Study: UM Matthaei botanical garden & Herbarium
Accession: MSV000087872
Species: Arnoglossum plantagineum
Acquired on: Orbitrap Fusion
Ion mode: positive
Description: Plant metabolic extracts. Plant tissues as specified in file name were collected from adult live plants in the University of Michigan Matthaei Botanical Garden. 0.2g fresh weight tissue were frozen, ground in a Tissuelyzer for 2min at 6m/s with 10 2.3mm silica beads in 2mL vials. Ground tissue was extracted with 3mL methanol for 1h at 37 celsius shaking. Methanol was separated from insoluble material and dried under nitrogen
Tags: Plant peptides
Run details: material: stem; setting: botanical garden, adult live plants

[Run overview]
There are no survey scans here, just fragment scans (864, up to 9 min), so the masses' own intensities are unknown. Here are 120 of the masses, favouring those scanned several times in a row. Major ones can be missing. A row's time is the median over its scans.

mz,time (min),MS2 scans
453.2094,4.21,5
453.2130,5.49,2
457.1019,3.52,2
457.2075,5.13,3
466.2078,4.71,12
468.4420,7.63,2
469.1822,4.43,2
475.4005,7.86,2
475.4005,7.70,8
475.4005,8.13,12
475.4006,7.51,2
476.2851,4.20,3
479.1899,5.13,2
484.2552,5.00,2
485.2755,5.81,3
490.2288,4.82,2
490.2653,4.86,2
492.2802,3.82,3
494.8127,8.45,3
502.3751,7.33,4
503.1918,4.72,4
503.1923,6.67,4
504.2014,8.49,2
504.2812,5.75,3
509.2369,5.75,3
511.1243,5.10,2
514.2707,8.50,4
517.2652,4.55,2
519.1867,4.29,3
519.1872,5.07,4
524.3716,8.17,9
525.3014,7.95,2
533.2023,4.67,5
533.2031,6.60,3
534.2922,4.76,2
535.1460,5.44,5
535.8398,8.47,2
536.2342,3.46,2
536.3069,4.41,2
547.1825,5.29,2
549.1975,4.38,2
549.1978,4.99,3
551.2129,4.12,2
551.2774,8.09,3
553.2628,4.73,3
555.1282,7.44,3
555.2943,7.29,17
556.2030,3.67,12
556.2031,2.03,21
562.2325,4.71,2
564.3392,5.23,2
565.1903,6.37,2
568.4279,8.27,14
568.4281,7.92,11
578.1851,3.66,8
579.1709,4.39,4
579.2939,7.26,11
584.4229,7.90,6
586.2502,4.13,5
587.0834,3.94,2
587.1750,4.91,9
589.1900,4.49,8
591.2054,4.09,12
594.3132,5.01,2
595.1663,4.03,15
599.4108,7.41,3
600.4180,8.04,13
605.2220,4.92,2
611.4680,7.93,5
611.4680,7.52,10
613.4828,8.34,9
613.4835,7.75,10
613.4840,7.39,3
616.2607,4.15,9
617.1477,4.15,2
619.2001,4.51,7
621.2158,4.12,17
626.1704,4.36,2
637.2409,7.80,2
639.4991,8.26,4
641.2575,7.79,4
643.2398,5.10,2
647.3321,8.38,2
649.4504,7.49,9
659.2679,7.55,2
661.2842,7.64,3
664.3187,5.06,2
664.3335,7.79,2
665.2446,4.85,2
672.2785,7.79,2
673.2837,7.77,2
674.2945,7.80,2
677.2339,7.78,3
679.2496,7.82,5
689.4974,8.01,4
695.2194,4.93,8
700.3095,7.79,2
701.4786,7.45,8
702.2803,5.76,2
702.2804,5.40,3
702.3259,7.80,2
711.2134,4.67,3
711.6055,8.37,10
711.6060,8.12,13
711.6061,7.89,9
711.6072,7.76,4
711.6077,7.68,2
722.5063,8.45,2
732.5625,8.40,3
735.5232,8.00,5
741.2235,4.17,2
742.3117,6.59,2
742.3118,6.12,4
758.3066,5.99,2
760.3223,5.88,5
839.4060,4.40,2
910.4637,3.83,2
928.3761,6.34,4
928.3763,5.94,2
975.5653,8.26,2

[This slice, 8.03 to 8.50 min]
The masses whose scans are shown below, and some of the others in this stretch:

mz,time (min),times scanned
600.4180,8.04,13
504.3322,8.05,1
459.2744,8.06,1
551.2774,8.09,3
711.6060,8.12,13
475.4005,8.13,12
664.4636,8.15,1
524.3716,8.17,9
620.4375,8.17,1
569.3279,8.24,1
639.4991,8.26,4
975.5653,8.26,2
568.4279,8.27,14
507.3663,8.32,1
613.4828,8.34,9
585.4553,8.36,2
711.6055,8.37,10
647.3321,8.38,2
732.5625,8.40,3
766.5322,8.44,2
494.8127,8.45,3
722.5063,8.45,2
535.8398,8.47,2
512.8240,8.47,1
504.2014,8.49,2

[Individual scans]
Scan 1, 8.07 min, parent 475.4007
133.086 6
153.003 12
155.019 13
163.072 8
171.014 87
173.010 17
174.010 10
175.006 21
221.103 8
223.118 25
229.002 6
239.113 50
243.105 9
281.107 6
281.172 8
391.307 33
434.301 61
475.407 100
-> Low-mass fragments fit 133.086 C6H13O3+. No formula scored well. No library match.

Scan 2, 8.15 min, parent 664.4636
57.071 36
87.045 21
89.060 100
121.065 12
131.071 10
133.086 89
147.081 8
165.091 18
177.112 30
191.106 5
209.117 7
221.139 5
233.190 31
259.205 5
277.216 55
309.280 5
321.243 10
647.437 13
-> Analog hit: Nonoxynol-9 | CCCCCCCCCc1ccc(OCCOCCOCCOCCOCCOCCOCCOCCOCCO)cc1 | [M+NH4]+ | delta +30.0106 | +CH2O. That gives C34H62O11 ([M+NH4]+). The link is tentative.
Assigned peaks:
647.437 = C34H63O11+ (NH3 lost)
321.243 = C20H33O3+
277.216 = C18H29O2+
221.139 = C10H21O5+
209.117 = C12H17O3+
191.106 = C12H15O2+
177.112 = C8H17O4+
165.091 = C10H13O2+
147.081 = C10H11O+
133.086 = C6H13O3+
131.071 = C6H11O3+
121.065 = C8H9O+
89.060 = C4H9O2+
87.045 = C4H7O2+
57.071 = C4H9+

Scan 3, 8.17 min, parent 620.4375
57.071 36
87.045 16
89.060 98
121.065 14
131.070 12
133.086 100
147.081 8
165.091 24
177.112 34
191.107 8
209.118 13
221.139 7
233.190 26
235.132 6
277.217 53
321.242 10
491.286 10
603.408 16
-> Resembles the [M+NH4]+ spectrum of Nonoxynol-9 (CCCCCCCCCc1ccc(OCCOCCOCCOCCOCCOCCOCCOCCOCCO)cc1, m/z 634.4525); the precursor differs by -CH2. Ion C32H62NO10+, neutral C32H58O10. Suggests one CH2 fewer (demethylated form or lower homolog). The scaffold is a hypothesis.
Assigned peaks:
603.408 = C32H59O10+ (NH3 lost)
491.286 = C24H43O10+
321.242 = C20H33O3+
277.217 = C18H29O2+
233.190 = C16H25O+
221.139 = C10H21O5+
209.118 = C12H17O3+
191.107 = C12H15O2+
177.112 = C8H17O4+
165.091 = C10H13O2+
147.081 = C10H11O+
133.086 = C6H13O3+
131.070 = C6H11O3+
121.065 = C8H9O+
89.060 = C4H9O2+
87.045 = C4H7O2+
57.071 = C4H9+

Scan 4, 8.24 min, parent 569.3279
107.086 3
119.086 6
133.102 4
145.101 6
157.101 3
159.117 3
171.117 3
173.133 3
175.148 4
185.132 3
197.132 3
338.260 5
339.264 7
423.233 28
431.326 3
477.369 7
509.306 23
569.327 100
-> Neutral losses: C2H4O2 to 509.306. Low-mass fragments fit 173.133 C13H17+, 171.117 C13H15+, 159.117 C12H15+, 157.101 C12H13+, 145.101 C11H13+, 133.102 C10H13+, 119.086 C9H11+, 107.086 C8H11+. Candidate ion formulas, none certain: C25H49N2O12+ 0.30. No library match.

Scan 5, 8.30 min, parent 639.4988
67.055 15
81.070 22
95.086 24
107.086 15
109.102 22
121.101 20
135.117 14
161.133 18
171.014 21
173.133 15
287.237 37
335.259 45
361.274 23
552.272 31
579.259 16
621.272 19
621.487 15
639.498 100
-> Tentative composition C41H67O5+.
Assigned peaks:
639.498 = C41H67O5+ (precursor)
621.487 = C41H65O4+ (H2O lost)
361.274 = C23H37O3+
335.259 = C21H35O3+
287.237 = C20H31O+
173.133 = C13H17+
161.133 = C12H17+
135.117 = C10H15+
121.101 = C9H13+
109.102 = C8H13+
107.086 = C8H11+
95.086 = C7H11+
81.070 = C6H9+
67.055 = C5H7+

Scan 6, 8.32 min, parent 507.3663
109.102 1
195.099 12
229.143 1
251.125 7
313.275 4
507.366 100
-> Tentative composition C28H52NaO6+.
Assigned peaks:
507.366 = C28H52NaO6+ (precursor)
313.275 = C19H37O3+
251.125 = C12H20NaO4+
229.143 = C12H21O4+
195.099 = C9H16NaO3+
109.102 = C8H13+

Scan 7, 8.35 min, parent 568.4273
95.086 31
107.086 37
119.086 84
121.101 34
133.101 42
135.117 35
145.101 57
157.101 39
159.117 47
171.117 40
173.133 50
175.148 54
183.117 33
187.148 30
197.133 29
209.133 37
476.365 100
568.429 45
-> Low-mass fragments fit 173.133 C13H17+, 171.117 C13H15+, 159.117 C12H15+, 157.101 C12H13+, 145.101 C11H13+, 135.117 C10H15+, 133.101 C10H13+, 121.101 C9H13+, 119.086 C9H11+, 107.086 C8H11+, 95.086 C7H11+. Candidate ion formulas, none certain: C36H59NO2P+ 0.14. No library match.

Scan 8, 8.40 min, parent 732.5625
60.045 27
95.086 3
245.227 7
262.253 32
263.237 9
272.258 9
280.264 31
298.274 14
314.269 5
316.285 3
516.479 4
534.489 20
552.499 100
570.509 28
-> Ion C40H78NO10+, likely [M+H]+ of C40H77NO10; structure open. Class: Sphingolipids.
Assigned peaks:
570.509 = C34H68NO5+
552.499 = C34H66NO4+
534.489 = C34H64NO3+
314.269 = C18H36NO3+
298.274 = C18H36NO2+
280.264 = C18H34NO+
272.258 = C16H34NO2+
263.237 = C18H31O+
262.253 = C18H32N+
245.227 = C18H29+
60.045 = C2H6NO+

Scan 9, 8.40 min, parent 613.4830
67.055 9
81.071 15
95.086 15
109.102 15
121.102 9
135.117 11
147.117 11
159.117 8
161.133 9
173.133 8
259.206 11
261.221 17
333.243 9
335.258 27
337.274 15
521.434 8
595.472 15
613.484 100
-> The ion is C39H65O5+. Class: Glycerolipids.
Assigned peaks:
613.484 = C39H65O5+ (precursor)
595.472 = C39H63O4+ (H2O lost)
521.434 = C36H57O2+ (C3H8O3 lost)
337.274 = C21H37O3+
335.258 = C21H35O3+
333.243 = C21H33O3+
261.221 = C18H29O+
259.206 = C18H27O+
173.133 = C13H17+
161.133 = C12H17+
159.117 = C12H15+
147.117 = C11H15+
135.117 = C10H15+
121.102 = C9H13+
109.102 = C8H13+
95.086 = C7H11+
81.071 = C6H9+
67.055 = C5H7+

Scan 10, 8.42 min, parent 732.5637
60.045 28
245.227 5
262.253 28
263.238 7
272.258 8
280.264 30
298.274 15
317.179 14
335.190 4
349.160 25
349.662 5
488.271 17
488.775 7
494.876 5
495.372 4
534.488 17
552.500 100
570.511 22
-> Ion C40H78NO10+, likely [M+H]+ of C40H77NO10; structure open. Class: Sphingolipids.
Assigned peaks:
570.511 = C34H68NO5+
552.500 = C34H66NO4+
534.488 = C34H64NO3+
317.179 = C22H23NO+•
298.274 = C18H36NO2+
280.264 = C18H34NO+
272.258 = C16H34NO2+
263.238 = C18H31O+
262.253 = C18H32N+
245.227 = C18H29+
60.045 = C2H6NO+

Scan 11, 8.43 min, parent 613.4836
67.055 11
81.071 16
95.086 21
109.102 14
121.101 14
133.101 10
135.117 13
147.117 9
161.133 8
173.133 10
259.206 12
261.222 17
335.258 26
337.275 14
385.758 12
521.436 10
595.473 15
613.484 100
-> The ion is C39H65O5+. Class: Glycerolipids.
Assigned peaks:
613.484 = C39H65O5+ (precursor)
595.473 = C39H63O4+ (H2O lost)
521.436 = C36H57O2+ (C3H8O3 lost)
337.275 = C21H37O3+
335.258 = C21H35O3+
261.222 = C18H29O+
259.206 = C18H27O+
173.133 = C13H17+
161.133 = C12H17+
147.117 = C11H15+
135.117 = C10H15+
133.101 = C10H13+
121.101 = C9H13+
109.102 = C8H13+
95.086 = C7H11+
81.071 = C6H9+
67.055 = C5H7+

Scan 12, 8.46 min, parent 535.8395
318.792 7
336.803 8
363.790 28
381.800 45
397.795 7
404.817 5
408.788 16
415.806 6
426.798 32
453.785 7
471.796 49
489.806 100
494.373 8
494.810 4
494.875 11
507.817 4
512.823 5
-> Reads as inorganic or metal-containing ion.

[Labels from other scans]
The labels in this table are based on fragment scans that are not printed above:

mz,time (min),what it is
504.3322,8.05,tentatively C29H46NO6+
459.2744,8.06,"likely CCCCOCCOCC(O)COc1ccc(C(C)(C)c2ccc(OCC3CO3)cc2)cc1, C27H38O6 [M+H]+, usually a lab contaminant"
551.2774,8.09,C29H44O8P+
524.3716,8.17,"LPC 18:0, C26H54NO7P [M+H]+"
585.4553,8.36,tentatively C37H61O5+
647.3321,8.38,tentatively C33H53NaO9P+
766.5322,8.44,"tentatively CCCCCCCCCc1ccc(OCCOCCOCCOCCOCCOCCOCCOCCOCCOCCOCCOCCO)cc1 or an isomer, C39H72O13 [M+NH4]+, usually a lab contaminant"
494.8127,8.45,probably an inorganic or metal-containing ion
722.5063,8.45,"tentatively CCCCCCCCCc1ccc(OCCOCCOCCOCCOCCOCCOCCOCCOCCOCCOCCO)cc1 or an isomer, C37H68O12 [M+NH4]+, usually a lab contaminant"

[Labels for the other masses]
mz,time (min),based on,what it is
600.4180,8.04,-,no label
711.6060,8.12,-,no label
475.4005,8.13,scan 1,no label
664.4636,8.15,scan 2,probably C34H62O11 [M+NH4]+
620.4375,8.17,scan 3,probably C32H58O10 [M+NH4]+
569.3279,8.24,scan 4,no label
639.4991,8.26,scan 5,tentatively C41H67O5+
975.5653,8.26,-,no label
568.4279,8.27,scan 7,no label
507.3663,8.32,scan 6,tentatively C28H52NaO6+
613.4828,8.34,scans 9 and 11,C39H65O5+
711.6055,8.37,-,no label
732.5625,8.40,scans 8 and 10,probably C40H77NO10 [M+H]+
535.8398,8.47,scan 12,probably an inorganic or metal-containing ion
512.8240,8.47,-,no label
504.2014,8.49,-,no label